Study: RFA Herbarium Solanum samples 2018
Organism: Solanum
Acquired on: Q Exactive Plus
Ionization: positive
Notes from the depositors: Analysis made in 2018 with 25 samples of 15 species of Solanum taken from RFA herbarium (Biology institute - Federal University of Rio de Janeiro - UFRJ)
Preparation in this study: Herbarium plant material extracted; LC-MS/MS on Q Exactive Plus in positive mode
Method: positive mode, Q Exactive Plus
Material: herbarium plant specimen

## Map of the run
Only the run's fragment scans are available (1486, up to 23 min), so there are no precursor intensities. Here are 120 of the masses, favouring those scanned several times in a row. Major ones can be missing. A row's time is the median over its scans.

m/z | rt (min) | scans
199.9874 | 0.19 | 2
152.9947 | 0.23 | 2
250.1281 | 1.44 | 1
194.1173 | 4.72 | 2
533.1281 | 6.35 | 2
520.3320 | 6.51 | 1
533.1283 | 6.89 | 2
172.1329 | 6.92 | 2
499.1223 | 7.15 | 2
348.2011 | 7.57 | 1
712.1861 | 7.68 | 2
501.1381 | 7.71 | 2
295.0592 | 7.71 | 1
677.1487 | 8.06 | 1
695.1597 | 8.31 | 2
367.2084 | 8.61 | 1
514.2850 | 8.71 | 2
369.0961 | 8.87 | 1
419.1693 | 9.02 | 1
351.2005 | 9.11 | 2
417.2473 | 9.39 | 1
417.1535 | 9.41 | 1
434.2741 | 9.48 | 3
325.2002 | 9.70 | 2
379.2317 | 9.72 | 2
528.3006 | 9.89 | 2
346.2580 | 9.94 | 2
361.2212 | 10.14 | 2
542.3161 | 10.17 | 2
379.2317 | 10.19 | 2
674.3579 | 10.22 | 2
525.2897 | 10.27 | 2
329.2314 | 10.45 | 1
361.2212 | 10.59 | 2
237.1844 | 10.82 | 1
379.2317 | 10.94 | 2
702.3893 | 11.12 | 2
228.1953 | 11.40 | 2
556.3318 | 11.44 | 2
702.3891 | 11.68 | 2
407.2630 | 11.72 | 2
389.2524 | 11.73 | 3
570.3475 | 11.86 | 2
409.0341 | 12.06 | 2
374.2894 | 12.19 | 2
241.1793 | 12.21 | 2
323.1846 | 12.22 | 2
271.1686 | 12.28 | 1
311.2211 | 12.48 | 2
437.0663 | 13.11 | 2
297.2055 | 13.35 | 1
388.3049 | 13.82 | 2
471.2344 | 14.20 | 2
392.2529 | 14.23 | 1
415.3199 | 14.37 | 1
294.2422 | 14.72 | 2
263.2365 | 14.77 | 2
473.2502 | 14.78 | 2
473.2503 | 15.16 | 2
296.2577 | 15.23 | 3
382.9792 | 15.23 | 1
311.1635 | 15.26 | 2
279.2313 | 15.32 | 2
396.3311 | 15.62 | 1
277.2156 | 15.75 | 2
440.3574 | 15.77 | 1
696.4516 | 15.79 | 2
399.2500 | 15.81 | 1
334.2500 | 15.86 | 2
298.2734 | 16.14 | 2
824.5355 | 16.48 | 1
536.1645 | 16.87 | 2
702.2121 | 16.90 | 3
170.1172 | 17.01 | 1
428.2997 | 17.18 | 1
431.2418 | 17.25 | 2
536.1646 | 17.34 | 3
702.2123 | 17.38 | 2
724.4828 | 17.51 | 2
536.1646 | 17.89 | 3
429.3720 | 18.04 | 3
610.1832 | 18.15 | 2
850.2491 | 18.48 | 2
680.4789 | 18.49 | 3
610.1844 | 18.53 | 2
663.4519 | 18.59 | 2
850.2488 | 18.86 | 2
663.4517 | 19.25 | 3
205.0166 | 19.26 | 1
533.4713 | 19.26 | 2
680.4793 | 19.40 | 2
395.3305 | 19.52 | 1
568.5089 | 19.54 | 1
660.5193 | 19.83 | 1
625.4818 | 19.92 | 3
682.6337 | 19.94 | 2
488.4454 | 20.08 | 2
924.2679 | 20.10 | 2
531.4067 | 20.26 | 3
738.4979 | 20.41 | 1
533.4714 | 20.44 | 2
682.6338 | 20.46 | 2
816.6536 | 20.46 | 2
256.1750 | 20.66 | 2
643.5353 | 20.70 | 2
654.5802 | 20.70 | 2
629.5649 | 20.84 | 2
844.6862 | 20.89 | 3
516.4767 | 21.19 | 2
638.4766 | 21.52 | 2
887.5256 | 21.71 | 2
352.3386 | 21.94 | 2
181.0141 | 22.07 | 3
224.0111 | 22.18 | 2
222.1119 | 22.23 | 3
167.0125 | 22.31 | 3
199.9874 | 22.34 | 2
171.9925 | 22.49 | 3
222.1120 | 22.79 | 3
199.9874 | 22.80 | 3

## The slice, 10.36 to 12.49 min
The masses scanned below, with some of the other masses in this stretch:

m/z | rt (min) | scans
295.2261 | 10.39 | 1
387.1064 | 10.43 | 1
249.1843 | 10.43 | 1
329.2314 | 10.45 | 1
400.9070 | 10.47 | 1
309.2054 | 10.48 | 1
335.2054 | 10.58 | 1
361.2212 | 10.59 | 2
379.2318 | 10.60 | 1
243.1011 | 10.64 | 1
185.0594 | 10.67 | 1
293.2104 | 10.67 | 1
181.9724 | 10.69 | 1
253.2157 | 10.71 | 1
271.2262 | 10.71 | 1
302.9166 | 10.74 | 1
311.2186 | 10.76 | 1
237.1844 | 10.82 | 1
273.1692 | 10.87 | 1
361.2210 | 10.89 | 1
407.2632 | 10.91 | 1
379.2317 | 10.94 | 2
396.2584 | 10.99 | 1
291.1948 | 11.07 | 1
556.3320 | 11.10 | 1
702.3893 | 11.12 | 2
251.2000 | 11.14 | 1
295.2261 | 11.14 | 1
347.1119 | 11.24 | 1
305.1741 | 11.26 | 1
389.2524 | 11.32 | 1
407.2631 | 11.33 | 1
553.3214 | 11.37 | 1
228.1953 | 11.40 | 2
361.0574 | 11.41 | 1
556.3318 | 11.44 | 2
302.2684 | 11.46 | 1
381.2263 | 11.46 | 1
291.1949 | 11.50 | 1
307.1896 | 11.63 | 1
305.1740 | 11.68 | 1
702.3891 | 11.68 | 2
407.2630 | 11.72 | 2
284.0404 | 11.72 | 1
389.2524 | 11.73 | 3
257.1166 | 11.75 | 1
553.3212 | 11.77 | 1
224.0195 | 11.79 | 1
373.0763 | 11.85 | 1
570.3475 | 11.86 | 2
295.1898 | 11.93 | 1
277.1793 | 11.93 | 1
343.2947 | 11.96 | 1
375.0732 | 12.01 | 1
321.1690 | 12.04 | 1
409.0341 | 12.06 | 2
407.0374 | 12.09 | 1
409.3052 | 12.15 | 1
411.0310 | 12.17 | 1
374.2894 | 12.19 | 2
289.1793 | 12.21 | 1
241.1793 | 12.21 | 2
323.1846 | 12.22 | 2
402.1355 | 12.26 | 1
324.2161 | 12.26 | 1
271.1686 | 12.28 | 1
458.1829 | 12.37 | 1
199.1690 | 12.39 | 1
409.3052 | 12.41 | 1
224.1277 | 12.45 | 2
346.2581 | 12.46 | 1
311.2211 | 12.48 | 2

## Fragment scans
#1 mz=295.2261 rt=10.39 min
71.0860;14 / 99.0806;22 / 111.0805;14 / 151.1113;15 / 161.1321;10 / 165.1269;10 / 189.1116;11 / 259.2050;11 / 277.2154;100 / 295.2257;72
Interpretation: Ion formula C18H31O3+; adduct and structure open.
Annotated peaks:
  m/z 71.0860 C5H11+
  m/z 99.0806 C6H11O+ (C12H20O2 lost)
  m/z 111.0805 C7H11O+ (C11H20O2 lost)
  m/z 151.1113 C10H15O+ (C8H16O2 lost)
  m/z 161.1321 C12H17+ (C6H14O3 lost)
  m/z 165.1269 C11H17O+ (C7H14O2 lost)
  m/z 259.2050 C18H27O+ (2 H2O lost)
  m/z 277.2154 C18H29O2+ (H2O lost)
  m/z 295.2257 C18H31O3+ (precursor)

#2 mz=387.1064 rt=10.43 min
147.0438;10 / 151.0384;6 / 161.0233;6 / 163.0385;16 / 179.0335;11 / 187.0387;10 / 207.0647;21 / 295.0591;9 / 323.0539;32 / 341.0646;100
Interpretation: Likely formula C20H18O8 ([M+H]+, ion C20H19O8+).
Annotated peaks:
  m/z 147.0438 C9H7O2+
  m/z 151.0384 C8H7O3+
  m/z 161.0233 C9H5O3+
  m/z 163.0385 C9H7O3+
  m/z 179.0335 C9H7O4+
  m/z 187.0387 C11H7O3+
  m/z 207.0647 C11H11O4+ (C9H8O4 lost)
  m/z 295.0591 C17H11O5+ (C3H8O3 lost)
  m/z 323.0539 C18H11O6+
  m/z 341.0646 C18H13O7+ (C2H6O lost)
Ranked candidates for C20H18O8 [M+H]+:
  45% CCOC(=O)C=Cc1ccc2c(c1)OC(C(=O)O)C(c1ccc(O)c(O)c1)O2
  3% CCOC(=O)C(=Cc1ccc(O)c(O)c1)Oc1ccc(C=CC(=O)O)cc1O (in silico)
  52% something else

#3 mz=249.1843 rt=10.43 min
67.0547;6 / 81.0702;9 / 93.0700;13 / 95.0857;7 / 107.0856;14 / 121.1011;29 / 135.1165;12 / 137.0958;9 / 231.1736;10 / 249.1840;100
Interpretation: Ion formula C16H25O2+; adduct and structure open.
Annotated peaks:
  m/z 67.0547 C5H7+ (C11H18O2 lost)
  m/z 81.0702 C6H9+ (C10H16O2 lost)
  m/z 93.0700 C7H9+ (C9H16O2 lost)
  m/z 95.0857 C7H11+ (C9H14O2 lost)
  m/z 107.0856 C8H11+ (C8H14O2 lost)
  m/z 121.1011 C9H13+ (C7H12O2 lost)
  m/z 135.1165 C10H15+ (C6H10O2 lost)
  m/z 137.0958 C9H13O+ (C7H12O lost)
  m/z 231.1736 C16H23O+ (H2O lost)
  m/z 249.1840 C16H25O2+ (precursor)

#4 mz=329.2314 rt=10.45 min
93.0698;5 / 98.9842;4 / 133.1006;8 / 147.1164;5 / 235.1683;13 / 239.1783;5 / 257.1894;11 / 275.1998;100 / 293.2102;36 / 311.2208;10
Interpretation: Ion formula C18H33O5+; adduct and structure open.
Annotated peaks:
  m/z 93.0698 C7H9+
  m/z 133.1006 C10H13+
  m/z 147.1164 C11H15+
  m/z 235.1683 C15H23O2+
  m/z 239.1783 C18H23+
  m/z 257.1894 C18H25O+
  m/z 275.1998 C18H27O2+ (3 H2O lost)
  m/z 293.2102 C18H29O3+ (2 H2O lost)
  m/z 311.2208 C18H31O4+ (H2O lost)

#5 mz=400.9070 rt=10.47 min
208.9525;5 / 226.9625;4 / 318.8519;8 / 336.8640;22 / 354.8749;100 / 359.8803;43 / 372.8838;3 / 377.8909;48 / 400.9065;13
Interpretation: Reads as inorganic or metal-containing ion.

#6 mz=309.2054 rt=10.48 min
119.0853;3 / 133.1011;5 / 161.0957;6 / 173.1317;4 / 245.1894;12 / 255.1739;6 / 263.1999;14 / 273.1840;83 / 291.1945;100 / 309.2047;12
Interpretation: Ion formula C18H29O4+; adduct and structure open.
Annotated peaks:
  m/z 133.1011 C10H13+ (C8H16O4 lost)
  m/z 161.0957 C11H13O+ (C7H16O3 lost)
  m/z 245.1894 C17H25O+ (CH2O2 + H2O lost)
  m/z 255.1739 C18H23O+ (3 H2O lost)
  m/z 263.1999 C17H27O2+ (CH2O2 lost)
  m/z 273.1840 C18H25O2+ (2 H2O lost)
  m/z 291.1945 C18H27O3+ (H2O lost)
  m/z 309.2047 C18H29O4+ (precursor)

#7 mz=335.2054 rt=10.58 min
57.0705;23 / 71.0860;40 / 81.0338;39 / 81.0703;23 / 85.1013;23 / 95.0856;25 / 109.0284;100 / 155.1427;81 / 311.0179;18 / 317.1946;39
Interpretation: Likely formula C16H30O7 ([M+H]+, ion C16H31O7+).
Annotated peaks:
  m/z 57.0705 C4H9+
  m/z 71.0860 C5H11+
  m/z 81.0338 C5H5O+
  m/z 81.0703 C6H9+
  m/z 85.1013 C6H13+
  m/z 95.0856 C7H11+
  m/z 109.0284 C6H5O2+
  m/z 155.1427 C10H19O+ (C6H12O6 lost)
  m/z 317.1946 C16H29O6+ (H2O lost)
Ranked candidates for C16H30O7 [M+H]+:
  27% [(2R,3R,5S,6R)-2,3,4,5,6-pentahydroxycyclohexyl] decanoate, CCCCCCCCCC(=O)OC1C(O)C(O)C(O)C(O)C1O
  12% CCCCCCCCCC(=O)OCC1OC(O)C(O)C(O)C1O
  4% [(2R,3R,4S,5R)-2,3,4,5-tetrahydroxy-6-oxohexyl] decanoate, CCCCCCCCCC(=O)OCC(O)C(O)C(O)C(O)C=O
  57% something else

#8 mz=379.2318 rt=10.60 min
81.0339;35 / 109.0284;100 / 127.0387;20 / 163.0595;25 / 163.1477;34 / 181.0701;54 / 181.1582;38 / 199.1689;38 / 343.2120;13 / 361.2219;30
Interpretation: Likely formula C18H34O8 ([M+H]+, ion C18H35O8+).
Annotated peaks:
  m/z 81.0339 C5H5O+
  m/z 109.0284 C6H5O2+
  m/z 127.0387 C6H7O3+
  m/z 163.0595 C6H11O5+
  m/z 163.1477 C12H19+
  m/z 181.0701 C6H13O6+ (C12H22O2 lost)
  m/z 181.1582 C12H21O+ (C6H14O7 lost)
  m/z 199.1689 C12H23O2+ (C6H12O6 lost)
  m/z 343.2120 C18H31O6+ (2 H2O lost)
  m/z 361.2219 C18H33O7+ (H2O lost)

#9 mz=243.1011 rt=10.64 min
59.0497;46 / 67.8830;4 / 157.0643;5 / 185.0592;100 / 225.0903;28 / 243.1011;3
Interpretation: Ion formula C15H15O3+; adduct and structure open.
Annotated peaks:
  m/z 59.0497 C3H7O+ (C12H8O2 lost)
  m/z 157.0643 C11H9O+ (C4H6O2 lost)
  m/z 185.0592 C12H9O2+ (C3H6O lost)
  m/z 225.0903 C15H13O2+ (H2O lost)
  m/z 243.1011 C15H15O3+ (precursor)

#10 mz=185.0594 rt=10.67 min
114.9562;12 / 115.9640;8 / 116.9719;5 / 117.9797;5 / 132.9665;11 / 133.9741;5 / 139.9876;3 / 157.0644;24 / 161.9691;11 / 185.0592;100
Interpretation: Likely formula C12H8O2 ([M+H]+, ion C12H9O2+).

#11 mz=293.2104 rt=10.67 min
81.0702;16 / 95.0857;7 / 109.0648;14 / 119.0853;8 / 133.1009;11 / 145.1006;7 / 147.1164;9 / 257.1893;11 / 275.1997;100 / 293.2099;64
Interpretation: Ion formula C18H29O3+; adduct and structure open. Class: Fatty Acyls.
Annotated peaks:
  m/z 81.0702 C6H9+
  m/z 95.0857 C7H11+ (C11H18O3 lost)
  m/z 109.0648 C7H9O+ (C11H20O2 lost)
  m/z 119.0853 C9H11+ (C9H18O3 lost)
  m/z 133.1009 C10H13+ (C8H16O3 lost)
  m/z 145.1006 C11H13+ (C7H16O3 lost)
  m/z 147.1164 C11H15+ (C7H14O3 lost)
  m/z 257.1893 C18H25O+ (2 H2O lost)
  m/z 275.1997 C18H27O2+ (H2O lost)
  m/z 293.2099 C18H29O3+ (precursor)
Ranked candidates for C18H28O3 [M+H]+:
  10% FA 18:4+1O, CCC=CCC1C(=O)C=CC1CCCCCCCC(=O)O
  90% something else

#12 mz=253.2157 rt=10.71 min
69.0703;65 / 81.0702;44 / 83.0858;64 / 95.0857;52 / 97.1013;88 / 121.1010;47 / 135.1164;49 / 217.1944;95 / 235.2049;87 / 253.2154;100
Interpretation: Ion formula C16H29O2+; adduct and structure open. Class: Fatty Acyls.
Annotated peaks:
  m/z 69.0703 C5H9+ (C11H20O2 lost)
  m/z 81.0702 C6H9+ (C10H20O2 lost)
  m/z 83.0858 C6H11+ (C10H18O2 lost)
  m/z 95.0857 C7H11+ (C9H18O2 lost)
  m/z 97.1013 C7H13+ (C9H16O2 lost)
  m/z 121.1010 C9H13+ (C7H16O2 lost)
  m/z 135.1164 C10H15+ (C6H14O2 lost)
  m/z 217.1944 C16H25+ (2 H2O lost)
  m/z 235.2049 C16H27O+ (H2O lost)
  m/z 253.2154 C16H29O2+ (precursor)

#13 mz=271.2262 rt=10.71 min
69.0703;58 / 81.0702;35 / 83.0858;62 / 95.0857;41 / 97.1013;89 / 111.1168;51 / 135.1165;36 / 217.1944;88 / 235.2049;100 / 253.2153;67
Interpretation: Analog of 16-hydroxypalmitic acid (O=C(O)CCCCCCCCCCCCCCCO); mass difference -2.0157, -H2. So [M+H]+ of C16H30O3. Reads as two fewer hydrogens (one more ring or double bond). The link is tentative.
Annotated peaks:
  m/z 69.0703 C5H9+
  m/z 81.0702 C6H9+ (C10H22O3 lost)
  m/z 83.0858 C6H11+ (C10H20O3 lost)
  m/z 95.0857 C7H11+ (C9H20O3 lost)
  m/z 97.1013 C7H13+ (C9H18O3 lost)
  m/z 111.1168 C8H15+ (C8H16O3 lost)
  m/z 135.1165 C10H15+
  m/z 217.1944 C16H25+ (3 H2O lost)
  m/z 235.2049 C16H27O+ (2 H2O lost)
  m/z 253.2153 C16H29O2+ (H2O lost)

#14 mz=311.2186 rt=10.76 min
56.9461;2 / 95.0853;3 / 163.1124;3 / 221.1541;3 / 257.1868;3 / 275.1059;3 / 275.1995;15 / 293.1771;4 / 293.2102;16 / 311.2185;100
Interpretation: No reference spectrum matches. Formula: undetermined. Precursor loses 3 H2O to 257.1868. Low-mass fragments fit 95.0853 C7H11+.

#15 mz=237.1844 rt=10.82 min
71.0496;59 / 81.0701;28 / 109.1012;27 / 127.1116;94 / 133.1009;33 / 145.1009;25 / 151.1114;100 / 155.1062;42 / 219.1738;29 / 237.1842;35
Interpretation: Ion formula C15H25O2+; adduct and structure open.
Annotated peaks:
  m/z 71.0496 C4H7O+ (C11H18O lost)
  m/z 81.0701 C6H9+ (C9H16O2 lost)
  m/z 109.1012 C8H13+ (C7H12O2 lost)
  m/z 127.1116 C8H15O+ (C7H10O lost)
  m/z 133.1009 C10H13+ (C5H12O2 lost)
  m/z 151.1114 C10H15O+ (C5H10O lost)
  m/z 155.1062 C9H15O2+ (C6H10 lost)
  m/z 219.1738 C15H23O+ (H2O lost)
  m/z 237.1842 C15H25O2+ (precursor)

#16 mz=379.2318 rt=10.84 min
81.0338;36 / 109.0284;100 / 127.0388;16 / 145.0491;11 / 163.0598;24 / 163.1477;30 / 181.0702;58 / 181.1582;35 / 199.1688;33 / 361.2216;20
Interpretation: Likely formula C18H34O8 ([M+H]+, ion C18H35O8+).
Annotated peaks:
  m/z 81.0338 C5H5O+
  m/z 109.0284 C6H5O2+
  m/z 127.0388 C6H7O3+
  m/z 145.0491 C6H9O4+
  m/z 163.0598 C6H11O5+
  m/z 163.1477 C12H19+
  m/z 181.0702 C6H13O6+ (C12H22O2 lost)
  m/z 181.1582 C12H21O+ (C6H14O7 lost)
  m/z 199.1688 C12H23O2+ (C6H12O6 lost)
  m/z 361.2216 C18H33O7+ (H2O lost)

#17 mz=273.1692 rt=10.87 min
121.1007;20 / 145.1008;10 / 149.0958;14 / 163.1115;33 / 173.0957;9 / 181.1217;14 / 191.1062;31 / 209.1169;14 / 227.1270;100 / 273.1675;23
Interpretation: Likely formula C14H24O5 ([M+H]+, ion C14H25O5+).
Annotated peaks:
  m/z 121.1007 C9H13+ (C5H12O5 lost)
  m/z 145.1008 C11H13+
  m/z 149.0958 C10H13O+
  m/z 163.1115 C11H15O+
  m/z 173.0957 C12H13O+
  m/z 181.1217 C11H17O2+ (C3H8O3 lost)
  m/z 191.1062 C12H15O2+
  m/z 209.1169 C12H17O3+
  m/z 227.1270 C12H19O4+ (C2H6O lost)
  m/z 273.1675 C14H25O5+ (precursor)

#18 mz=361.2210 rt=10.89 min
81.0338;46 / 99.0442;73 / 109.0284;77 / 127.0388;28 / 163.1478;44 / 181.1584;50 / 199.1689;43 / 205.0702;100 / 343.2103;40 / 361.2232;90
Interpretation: Elutes with scan 16, and together they fit one molecule, C18H34O8, as [M+H]+ there and [M+H-H2O]+ here. That would make the ion C18H33O7+.
Annotated peaks:
  m/z 81.0338 C5H5O+
  m/z 99.0442 C5H7O2+
  m/z 109.0284 C6H5O2+
  m/z 127.0388 C6H7O3+
  m/z 163.1478 C12H19+ (C6H14O7 lost)
  m/z 181.1584 C12H21O+ (C6H12O6 lost)
  m/z 199.1689 C12H23O2+ (C6H10O5 lost)
  m/z 205.0702 C8H13O6+ (C10H20O lost)
  m/z 343.2103 C18H31O6+ (H2O lost)
  m/z 361.2232 C18H33O7+ (precursor)

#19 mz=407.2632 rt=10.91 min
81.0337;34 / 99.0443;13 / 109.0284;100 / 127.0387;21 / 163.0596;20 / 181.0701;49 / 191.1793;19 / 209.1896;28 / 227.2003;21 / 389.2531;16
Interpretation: Ion formula C20H39O8+; adduct and structure open. Class: Fatty Acyls.
Annotated peaks:
  m/z 81.0337 C5H5O+
  m/z 99.0443 C5H7O2+
  m/z 109.0284 C6H5O2+
  m/z 127.0387 C6H7O3+
  m/z 163.0596 C6H11O5+
  m/z 181.0701 C6H13O6+
  m/z 191.1793 C14H23+
  m/z 209.1896 C14H25O+ (C6H14O7 lost)
  m/z 227.2003 C14H27O2+ (C6H12O6 lost)
  m/z 389.2531 C20H37O7+ (H2O lost)

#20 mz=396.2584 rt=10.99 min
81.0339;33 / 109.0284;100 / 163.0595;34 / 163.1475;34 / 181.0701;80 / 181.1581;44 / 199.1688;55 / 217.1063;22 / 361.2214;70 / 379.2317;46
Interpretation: Elutes with scan 16, and together they fit one molecule, C18H34O8, as [M+H]+ there and [M+NH4]+ here. That would make the ion C18H38NO8+.
Annotated peaks:
  m/z 81.0339 C5H5O+
  m/z 109.0284 C6H5O2+
  m/z 163.0595 C6H11O5+
  m/z 163.1475 C12H19+
  m/z 181.0701 C6H13O6+
  m/z 181.1581 C12H21O+
  m/z 199.1688 C12H23O2+ (C6H15NO6 lost)
  m/z 217.1063 C10H17O5+
  m/z 361.2214 C18H33O7+ (H2O + NH3 lost)
  m/z 379.2317 C18H35O8+ (NH3 lost)

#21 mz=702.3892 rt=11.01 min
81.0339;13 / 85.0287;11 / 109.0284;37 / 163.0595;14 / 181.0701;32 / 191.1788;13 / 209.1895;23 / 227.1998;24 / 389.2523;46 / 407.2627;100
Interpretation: Likely formula C31H56O16 ([M+NH4]+, ion C31H60NO16+).
Annotated peaks:
  m/z 81.0339 C5H5O+
  m/z 85.0287 C4H5O2+
  m/z 109.0284 C6H5O2+
  m/z 163.0595 C6H11O5+
  m/z 181.0701 C6H13O6+
  m/z 191.1788 C14H23+
  m/z 209.1895 C14H25O+
  m/z 227.1998 C14H27O2+
  m/z 389.2523 C20H37O7+
  m/z 407.2627 C20H39O8+

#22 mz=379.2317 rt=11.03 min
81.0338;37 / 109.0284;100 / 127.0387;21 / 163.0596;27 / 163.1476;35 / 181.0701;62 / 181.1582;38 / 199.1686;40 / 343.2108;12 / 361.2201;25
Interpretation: Likely formula C18H34O8 ([M+H]+, ion C18H35O8+).
Annotated peaks:
  m/z 81.0338 C5H5O+
  m/z 109.0284 C6H5O2+
  m/z 127.0387 C6H7O3+
  m/z 163.0596 C6H11O5+
  m/z 163.1476 C12H19+
  m/z 181.0701 C6H13O6+ (C12H22O2 lost)
  m/z 181.1582 C12H21O+ (C6H14O7 lost)
  m/z 199.1686 C12H23O2+ (C6H12O6 lost)
  m/z 343.2108 C18H31O6+ (2 H2O lost)

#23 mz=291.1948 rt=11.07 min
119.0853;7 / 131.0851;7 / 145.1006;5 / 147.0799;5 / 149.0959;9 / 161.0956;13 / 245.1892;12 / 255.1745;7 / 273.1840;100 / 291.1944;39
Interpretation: Ion formula C18H27O3+; adduct and structure open.
Annotated peaks:
  m/z 119.0853 C9H11+ (C9H16O3 lost)
  m/z 131.0851 C10H11+ (C8H16O3 lost)
  m/z 145.1006 C11H13+ (C7H14O3 lost)
  m/z 147.0799 C10H11O+ (C8H16O2 lost)
  m/z 149.0959 C10H13O+ (C8H14O2 lost)
  m/z 161.0956 C11H13O+ (C7H14O2 lost)
  m/z 245.1892 C17H25O+ (CH2O2 lost)
  m/z 255.1745 C18H23O+ (2 H2O lost)
  m/z 273.1840 C18H25O2+ (H2O lost)
  m/z 291.1944 C18H27O3+ (precursor)

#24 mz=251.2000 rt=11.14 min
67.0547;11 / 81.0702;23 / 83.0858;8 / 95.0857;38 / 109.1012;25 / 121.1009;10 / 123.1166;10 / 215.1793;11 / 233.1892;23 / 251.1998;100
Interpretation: Ion formula C16H27O2+; adduct and structure open. Class: Fatty Acyls.
Annotated peaks:
  m/z 67.0547 C5H7+ (C11H20O2 lost)
  m/z 81.0702 C6H9+ (C10H18O2 lost)
  m/z 83.0858 C6H11+ (C10H16O2 lost)
  m/z 95.0857 C7H11+ (C9H16O2 lost)
  m/z 109.1012 C8H13+ (C8H14O2 lost)
  m/z 121.1009 C9H13+ (C7H14O2 lost)
  m/z 123.1166 C9H15+ (C7H12O2 lost)
  m/z 215.1793 C16H23+ (2 H2O lost)
  m/z 233.1892 C16H25O+ (H2O lost)
  m/z 251.1998 C16H27O2+ (precursor)

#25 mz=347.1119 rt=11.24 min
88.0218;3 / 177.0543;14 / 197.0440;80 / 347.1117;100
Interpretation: Likely formula C18H18O7 ([M+H]+, ion C18H19O7+). Class: Flavonoids.
Annotated peaks:
  m/z 177.0543 C10H9O3+ (C8H10O4 lost)
  m/z 197.0440 C9H9O5+ (C9H10O2 lost)
  m/z 347.1117 C18H19O7+ (precursor)
Ranked candidates for C18H18O7 [M+H]+:
  13% COc1cc(C2CC(=O)c3c(cc(OC)c(OC)c3O)O2)ccc1O (in silico)
  7% 3',5-Dihydroxy-4',6,7-trimethoxyflavanone, COc1ccc(C2CC(=O)c3c(cc(OC)c(OC)c3O)O2)cc1O
  5% Agestricin D, COc1cc(C2CC(=O)c3c(cc(OC)c(O)c3OC)O2)ccc1O
  75% something else

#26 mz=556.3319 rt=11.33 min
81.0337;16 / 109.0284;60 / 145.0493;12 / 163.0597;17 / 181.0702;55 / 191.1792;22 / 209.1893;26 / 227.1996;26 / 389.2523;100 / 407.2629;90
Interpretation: Likely formula C25H46O12 ([M+NH4]+, ion C25H50NO12+).
Annotated peaks:
  m/z 81.0337 C5H5O+
  m/z 109.0284 C6H5O2+
  m/z 145.0493 C6H9O4+
  m/z 163.0597 C6H11O5+
  m/z 181.0702 C6H13O6+
  m/z 191.1792 C14H23+
  m/z 209.1893 C14H25O+
  m/z 227.1996 C14H27O2+
  m/z 389.2523 C20H37O7+ (C5H13NO5 lost)
  m/z 407.2629 C20H39O8+ (C5H11NO4 lost)

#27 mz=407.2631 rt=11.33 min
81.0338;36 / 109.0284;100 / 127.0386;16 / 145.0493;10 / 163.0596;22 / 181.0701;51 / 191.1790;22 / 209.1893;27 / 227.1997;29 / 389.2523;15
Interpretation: Likely formula C20H38O8 ([M+H]+, ion C20H39O8+). Class: Fatty Acyls.
Annotated peaks:
  m/z 81.0338 C5H5O+
  m/z 109.0284 C6H5O2+
  m/z 127.0386 C6H7O3+
  m/z 145.0493 C6H9O4+
  m/z 163.0596 C6H11O5+
  m/z 181.0701 C6H13O6+
  m/z 191.1790 C14H23+
  m/z 209.1893 C14H25O+ (C6H14O7 lost)
  m/z 227.1997 C14H27O2+ (C6H12O6 lost)
  m/z 389.2523 C20H37O7+ (H2O lost)
Ranked candidates for C20H38O8 [M+H]+:
  12% CCCCCCCCCCCC(O)CC(=O)OCC(O)C(O)C(O)C(O)C=O (in silico)
  88% something else

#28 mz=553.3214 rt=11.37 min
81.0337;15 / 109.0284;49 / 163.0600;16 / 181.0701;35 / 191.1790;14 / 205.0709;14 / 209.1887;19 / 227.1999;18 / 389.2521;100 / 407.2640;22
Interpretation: Likely formula C26H48O12 ([M+H]+, ion C26H49O12+).
Annotated peaks:
  m/z 81.0337 C5H5O+
  m/z 109.0284 C6H5O2+
  m/z 163.0600 C6H11O5+
  m/z 181.0701 C6H13O6+
  m/z 191.1790 C14H23+
  m/z 205.0709 C8H13O6+
  m/z 209.1887 C14H25O+
  m/z 227.1999 C14H27O2+
  m/z 389.2521 C20H37O7+ (C6H12O5 lost)
  m/z 407.2640 C20H39O8+ (C6H10O4 lost)

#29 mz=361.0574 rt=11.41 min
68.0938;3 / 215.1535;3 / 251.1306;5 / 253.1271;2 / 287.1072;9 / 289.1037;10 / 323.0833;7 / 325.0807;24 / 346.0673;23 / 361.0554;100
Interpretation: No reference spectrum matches. Formula: undetermined. Precursor loses HCl to 325.0807.

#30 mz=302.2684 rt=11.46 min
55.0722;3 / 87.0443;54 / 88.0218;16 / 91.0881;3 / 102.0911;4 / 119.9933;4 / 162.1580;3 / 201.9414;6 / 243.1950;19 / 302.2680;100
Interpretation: Tentative composition C17H36NO3+.
Annotated peaks:
  m/z 87.0443 C4H7O2+
  m/z 102.0911 C5H12NO+
  m/z 243.1950 C14H27O3+ (C3H9N lost)
  m/z 302.2680 C17H36NO3+ (precursor)

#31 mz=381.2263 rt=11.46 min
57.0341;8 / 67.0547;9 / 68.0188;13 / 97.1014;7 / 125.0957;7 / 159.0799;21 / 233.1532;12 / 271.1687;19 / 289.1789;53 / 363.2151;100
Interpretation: A weak lead: MG 18:5;O2, C21H32O6, [M+H]+.
Annotated peaks:
  m/z 57.0341 C3H5O+
  m/z 67.0547 C5H7+
  m/z 97.1014 C7H13+
  m/z 125.0957 C8H13O+
  m/z 159.0799 C11H11O+
  m/z 233.1532 C15H21O2+ (C6H12O4 lost)
  m/z 271.1687 C18H23O2+
  m/z 289.1789 C18H25O3+ (C3H8O3 lost)
  m/z 363.2151 C21H31O5+ (H2O lost)

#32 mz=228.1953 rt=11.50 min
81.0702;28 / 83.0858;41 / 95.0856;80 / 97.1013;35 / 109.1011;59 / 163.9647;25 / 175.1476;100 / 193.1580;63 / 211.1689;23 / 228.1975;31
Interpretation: Ion formula C13H26NO2+; adduct and structure open. Class: Fatty Acyls.
Annotated peaks:
  m/z 81.0702 C6H9+ (C7H17NO2 lost)
  m/z 83.0858 C6H11+ (C7H15NO2 lost)
  m/z 95.0856 C7H11+ (C6H15NO2 lost)
  m/z 97.1013 C7H13+ (C6H13NO2 lost)
  m/z 109.1011 C8H13+ (C5H13NO2 lost)
  m/z 175.1476 C13H19+ (2 H2O + NH3 lost)
  m/z 193.1580 C13H21O+ (H2O + NH3 lost)
  m/z 211.1689 C13H23O2+ (NH3 lost)
  m/z 228.1975 C13H26NO2+ (precursor)

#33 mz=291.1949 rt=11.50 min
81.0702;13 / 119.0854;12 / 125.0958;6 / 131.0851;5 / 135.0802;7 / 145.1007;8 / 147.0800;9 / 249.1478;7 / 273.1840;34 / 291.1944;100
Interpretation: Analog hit: FA 18:2;O3 | [M+H-2H2O]+ | delta -2.0157 | -H2. That gives C18H27O3+. The formula is firmer than the structure.
Annotated peaks:
  m/z 81.0702 C6H9+
  m/z 119.0854 C9H11+ (C9H16O3 lost)
  m/z 125.0958 C8H13O+ (C10H14O2 lost)
  m/z 131.0851 C10H11+ (C8H16O3 lost)
  m/z 135.0802 C9H11O+ (C9H16O2 lost)
  m/z 145.1007 C11H13+ (C7H14O3 lost)
  m/z 147.0800 C10H11O+ (C8H16O2 lost)
  m/z 273.1840 C18H25O2+ (H2O lost)
  m/z 291.1944 C18H27O3+ (precursor)

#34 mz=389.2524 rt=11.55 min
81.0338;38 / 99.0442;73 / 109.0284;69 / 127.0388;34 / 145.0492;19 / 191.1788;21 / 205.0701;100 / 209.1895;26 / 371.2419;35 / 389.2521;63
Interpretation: Tentative composition C20H37O7+.
Annotated peaks:
  m/z 81.0338 C5H5O+
  m/z 99.0442 C5H7O2+
  m/z 109.0284 C6H5O2+
  m/z 127.0388 C6H7O3+
  m/z 145.0492 C6H9O4+
  m/z 191.1788 C14H23+ (C6H14O7 lost)
  m/z 205.0701 C8H13O6+ (C12H24O lost)
  m/z 209.1895 C14H25O+ (C6H12O6 lost)
  m/z 371.2419 C20H35O6+ (H2O lost)
  m/z 389.2521 C20H37O7+ (precursor)

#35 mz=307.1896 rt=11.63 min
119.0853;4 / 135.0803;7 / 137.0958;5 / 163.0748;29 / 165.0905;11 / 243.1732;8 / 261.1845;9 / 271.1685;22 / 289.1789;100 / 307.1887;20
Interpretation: A weak lead: FA 18:5;O2, C18H26O4, [M+H]+.
Annotated peaks:
  m/z 119.0853 C9H11+ (C9H16O4 lost)
  m/z 135.0803 C9H11O+ (C9H16O3 lost)
  m/z 137.0958 C9H13O+ (C9H14O3 lost)
  m/z 163.0748 C10H11O2+ (C8H16O2 lost)
  m/z 165.0905 C10H13O2+ (C8H14O2 lost)
  m/z 243.1732 C17H23O+ (CH2O2 + H2O lost)
  m/z 261.1845 C17H25O2+ (CH2O2 lost)
  m/z 271.1685 C18H23O2+ (2 H2O lost)
  m/z 289.1789 C18H25O3+ (H2O lost)
  m/z 307.1887 C18H27O4+ (precursor)

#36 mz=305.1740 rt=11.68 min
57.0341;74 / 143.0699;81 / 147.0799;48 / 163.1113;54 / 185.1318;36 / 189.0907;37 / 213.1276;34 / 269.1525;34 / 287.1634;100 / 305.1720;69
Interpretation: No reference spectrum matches. Formula: undetermined. Precursor loses H2O to 287.1634, 2 H2O to 269.1525. Low-mass fragments fit 163.1113 C11H15O+, 143.0699 C7H11O3+.

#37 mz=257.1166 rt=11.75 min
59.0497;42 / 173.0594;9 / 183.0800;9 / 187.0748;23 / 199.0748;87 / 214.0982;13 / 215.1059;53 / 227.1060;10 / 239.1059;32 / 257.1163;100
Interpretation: Ion formula C16H17O3+; adduct and structure open.
Annotated peaks:
  m/z 59.0497 C3H7O+ (C13H10O2 lost)
  m/z 173.0594 C11H9O2+ (C5H8O lost)
  m/z 183.0800 C13H11O+ (C3H6O2 lost)
  m/z 187.0748 C12H11O2+ (C4H6O lost)
  m/z 199.0748 C13H11O2+ (C3H6O lost)
  m/z 214.0982 C14H14O2+•
  m/z 215.1059 C14H15O2+ (C2H2O lost)
  m/z 227.1060 C15H15O2+ (CH2O lost)
  m/z 239.1059 C16H15O2+ (H2O lost)
  m/z 257.1163 C16H17O3+ (precursor)

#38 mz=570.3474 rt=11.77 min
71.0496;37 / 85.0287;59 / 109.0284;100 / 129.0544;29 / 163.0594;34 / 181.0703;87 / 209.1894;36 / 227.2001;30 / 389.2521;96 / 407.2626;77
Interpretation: Likely formula C26H48O12 ([M+NH4]+, ion C26H52NO12+).
Annotated peaks:
  m/z 71.0496 C4H7O+
  m/z 85.0287 C4H5O2+
  m/z 109.0284 C6H5O2+
  m/z 129.0544 C6H9O3+
  m/z 163.0594 C6H11O5+
  m/z 181.0703 C6H13O6+
  m/z 209.1894 C14H25O+
  m/z 227.2001 C14H27O2+
  m/z 389.2521 C20H37O7+ (C6H15NO5 lost)
  m/z 407.2626 C20H39O8+ (C6H13NO4 lost)

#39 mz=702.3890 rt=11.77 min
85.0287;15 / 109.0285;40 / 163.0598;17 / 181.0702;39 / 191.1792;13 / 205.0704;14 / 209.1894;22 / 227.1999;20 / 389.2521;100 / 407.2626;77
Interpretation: Likely formula C31H56O16 ([M+NH4]+, ion C31H60NO16+).
Annotated peaks:
  m/z 85.0287 C4H5O2+
  m/z 109.0285 C6H5O2+
  m/z 163.0598 C6H11O5+
  m/z 181.0702 C6H13O6+
  m/z 191.1792 C14H23+
  m/z 205.0704 C8H13O6+
  m/z 209.1894 C14H25O+
  m/z 227.1999 C14H27O2+
  m/z 389.2521 C20H37O7+
  m/z 407.2626 C20H39O8+

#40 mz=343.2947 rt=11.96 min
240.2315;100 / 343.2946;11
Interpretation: Ion formula C19H39N2O3+; adduct and structure open. Class: Carboxylic acids and derivatives. This scan alone may not settle the call.
Annotated peaks:
  m/z 240.2315 C15H30NO+ (C4H9NO2 lost)
  m/z 343.2946 C19H39N2O3+ (precursor)

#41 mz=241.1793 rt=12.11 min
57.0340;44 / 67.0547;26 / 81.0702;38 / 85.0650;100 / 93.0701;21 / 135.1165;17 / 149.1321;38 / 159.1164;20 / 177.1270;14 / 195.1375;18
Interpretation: A weak lead: FA 12:2;O ethyl ester, C14H24O3, [M+H]+.
Annotated peaks:
  m/z 57.0340 C3H5O+ (C11H20O2 lost)
  m/z 67.0547 C5H7+ (C9H18O3 lost)
  m/z 81.0702 C6H9+ (C8H16O3 lost)
  m/z 85.0650 C5H9O+ (C9H16O2 lost)
  m/z 93.0701 C7H9+ (C7H16O3 lost)
  m/z 135.1165 C10H15+ (C4H10O3 lost)
  m/z 149.1321 C11H17+ (C3H8O3 lost)
  m/z 159.1164 C12H15+
  m/z 177.1270 C12H17O+
  m/z 195.1375 C12H19O2+ (C2H6O lost)

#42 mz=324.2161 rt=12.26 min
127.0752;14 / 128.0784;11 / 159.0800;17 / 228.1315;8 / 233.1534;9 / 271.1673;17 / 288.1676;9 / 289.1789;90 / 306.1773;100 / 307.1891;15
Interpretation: Likely formula C18H26O4 ([M+NH4]+, ion C18H30NO4+).
Annotated peaks:
  m/z 127.0752 C7H11O2+ (C11H19NO2 lost)
  m/z 159.0800 C11H11O+
  m/z 233.1534 C15H21O2+ (C3H9NO2 lost)
  m/z 289.1789 C18H25O3+ (H2O + NH3 lost)
  m/z 307.1891 C18H27O4+ (NH3 lost)
Ranked candidates for C18H26O4 [M+NH4]+:
  15% 8-[4-(3-carboxypropyl)phenyl]octanoic acid, O=C(O)CCCCCCCc1ccc(CCCC(=O)O)cc1
  85% something else

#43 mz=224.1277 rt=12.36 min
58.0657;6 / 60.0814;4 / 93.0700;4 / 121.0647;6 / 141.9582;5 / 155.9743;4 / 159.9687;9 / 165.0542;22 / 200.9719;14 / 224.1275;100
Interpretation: Tentative composition C12H18NO3+.

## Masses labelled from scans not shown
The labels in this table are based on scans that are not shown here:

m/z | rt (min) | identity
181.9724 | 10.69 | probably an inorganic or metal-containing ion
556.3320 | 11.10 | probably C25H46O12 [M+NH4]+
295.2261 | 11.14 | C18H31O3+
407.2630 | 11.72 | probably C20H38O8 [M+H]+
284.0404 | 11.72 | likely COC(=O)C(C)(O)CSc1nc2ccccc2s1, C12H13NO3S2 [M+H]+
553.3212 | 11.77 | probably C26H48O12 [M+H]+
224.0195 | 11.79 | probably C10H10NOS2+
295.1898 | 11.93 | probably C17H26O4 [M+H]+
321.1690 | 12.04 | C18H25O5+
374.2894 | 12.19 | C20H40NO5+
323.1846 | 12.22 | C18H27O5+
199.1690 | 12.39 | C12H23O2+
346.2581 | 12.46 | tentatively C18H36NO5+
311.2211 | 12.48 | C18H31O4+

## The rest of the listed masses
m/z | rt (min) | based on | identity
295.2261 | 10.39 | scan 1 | C18H31O3+
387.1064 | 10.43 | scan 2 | probably C20H18O8 [M+H]+
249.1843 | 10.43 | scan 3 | C16H25O2+
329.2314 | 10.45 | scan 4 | C18H33O5+
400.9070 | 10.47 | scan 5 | probably an inorganic or metal-containing ion
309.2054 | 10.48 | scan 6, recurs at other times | C18H29O4+ (perhaps background, or a peak's tail)
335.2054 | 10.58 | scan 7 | probably C16H30O7 [M+H]+
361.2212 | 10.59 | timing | probably [M+H-H2O]+ of the molecule that gives 379.2318 (C18H34O8)
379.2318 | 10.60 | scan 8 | probably C18H34O8 [M+H]+
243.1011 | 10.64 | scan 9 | C15H15O3+
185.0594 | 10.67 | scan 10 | probably C12H8O2 [M+H]+
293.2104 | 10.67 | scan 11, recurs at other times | C18H29O3+ (perhaps background, or a peak's tail)
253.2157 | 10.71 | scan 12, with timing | probably [M+H-H2O]+ of the molecule that gives 271.2262 (C16H30O3)
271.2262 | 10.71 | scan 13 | probably C16H30O3 [M+H]+
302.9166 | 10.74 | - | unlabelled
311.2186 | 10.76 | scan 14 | unlabelled
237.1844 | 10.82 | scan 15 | C15H25O2+
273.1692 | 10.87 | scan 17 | probably C14H24O5 [M+H]+
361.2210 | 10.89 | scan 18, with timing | probably [M+H-H2O]+ of the molecule that gives 379.2317 (C18H34O8)
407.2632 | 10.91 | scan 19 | C20H39O8+
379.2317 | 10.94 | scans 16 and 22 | probably C18H34O8 [M+H]+
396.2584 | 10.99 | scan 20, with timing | probably [M+NH4]+ of the molecule that gives 379.2317 (C18H34O8)
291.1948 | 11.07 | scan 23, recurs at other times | C18H27O3+ (perhaps background, or a peak's tail)
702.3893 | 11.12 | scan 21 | probably C31H56O16 [M+NH4]+
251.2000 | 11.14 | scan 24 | C16H27O2+
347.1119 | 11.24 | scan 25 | probably C18H18O7 [M+H]+
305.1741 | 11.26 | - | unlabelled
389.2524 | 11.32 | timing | probably [M+H-H2O]+ of the molecule that gives 407.2631 (C20H38O8)
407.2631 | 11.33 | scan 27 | probably C20H38O8 [M+H]+
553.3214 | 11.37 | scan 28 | probably C26H48O12 [M+H]+
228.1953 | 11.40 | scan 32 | C13H26NO2+
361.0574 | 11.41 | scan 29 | unlabelled
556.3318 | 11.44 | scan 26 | probably C25H46O12 [M+NH4]+
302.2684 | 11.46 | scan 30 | tentatively C17H36NO3+
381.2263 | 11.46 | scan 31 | tentatively MG 18:5;O2, C21H32O6 [M+H]+
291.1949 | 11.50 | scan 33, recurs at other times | C18H27O3+ (perhaps background, or a peak's tail)
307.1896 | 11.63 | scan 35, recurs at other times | tentatively FA 18:5;O2, C18H26O4 [M+H]+ (perhaps background, or a peak's tail)
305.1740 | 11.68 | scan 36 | unlabelled
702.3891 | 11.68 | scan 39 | probably C31H56O16 [M+NH4]+
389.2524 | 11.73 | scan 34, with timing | probably [M+H-H2O]+ of the molecule that gives 407.2630 (C20H38O8)
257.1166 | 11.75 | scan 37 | C16H17O3+
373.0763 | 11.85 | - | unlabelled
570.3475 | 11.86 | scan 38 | probably C26H48O12 [M+NH4]+
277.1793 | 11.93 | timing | probably [M+H-H2O]+ of the molecule that gives 295.1898 (C17H26O4)
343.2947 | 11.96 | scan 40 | probably C19H39N2O3+
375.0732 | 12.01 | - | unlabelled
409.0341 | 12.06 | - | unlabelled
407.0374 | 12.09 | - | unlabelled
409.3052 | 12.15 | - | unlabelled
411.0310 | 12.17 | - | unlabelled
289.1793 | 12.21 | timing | probably [M+H-H2O]+ of the molecule that gives 324.2161 (C18H26O4)
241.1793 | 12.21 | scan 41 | tentatively FA 12:2;O ethyl ester, C14H24O3 [M+H]+
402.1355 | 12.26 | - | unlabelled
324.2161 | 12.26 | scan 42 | probably C18H26O4 [M+NH4]+
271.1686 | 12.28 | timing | probably [M+H-2H2O]+ of the molecule that gives 324.2161 (C18H26O4)
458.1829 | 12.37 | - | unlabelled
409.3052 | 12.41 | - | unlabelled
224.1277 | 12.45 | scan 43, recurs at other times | tentatively C12H18NO3+ (perhaps background, or a peak's tail)

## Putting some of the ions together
- At 10.60 min, 2 masses probably come from one molecule, C18H34O8: 379.2318 [M+H]+ and 361.2212 [M+H-H2O]+.
- At 10.71 min, 2 masses probably come from one molecule, C16H30O3: 271.2262 [M+H]+ and 253.2157 [M+H-H2O]+.
- At 10.94 min, 3 masses probably come from one molecule, C18H34O8: 379.2317 [M+H]+, 396.2584 [M+NH4]+ and 361.2210 [M+H-H2O]+.
- At 11.33 min, 2 masses probably come from one molecule, C20H38O8: 407.2631 [M+H]+ and 389.2524 [M+H-H2O]+.
- At 11.72 min, 2 masses probably come from one molecule, C20H38O8: 407.2630 [M+H]+ and 389.2524 [M+H-H2O]+.
- At 11.93 min, 2 masses probably come from one molecule, C17H26O4: 295.1898 [M+H]+ and 277.1793 [M+H-H2O]+.
- At 12.26 min, 3 masses probably come from one molecule, C18H26O4: 324.2161 [M+NH4]+, 289.1793 [M+H-H2O]+ and 271.1686 [M+H-2H2O]+.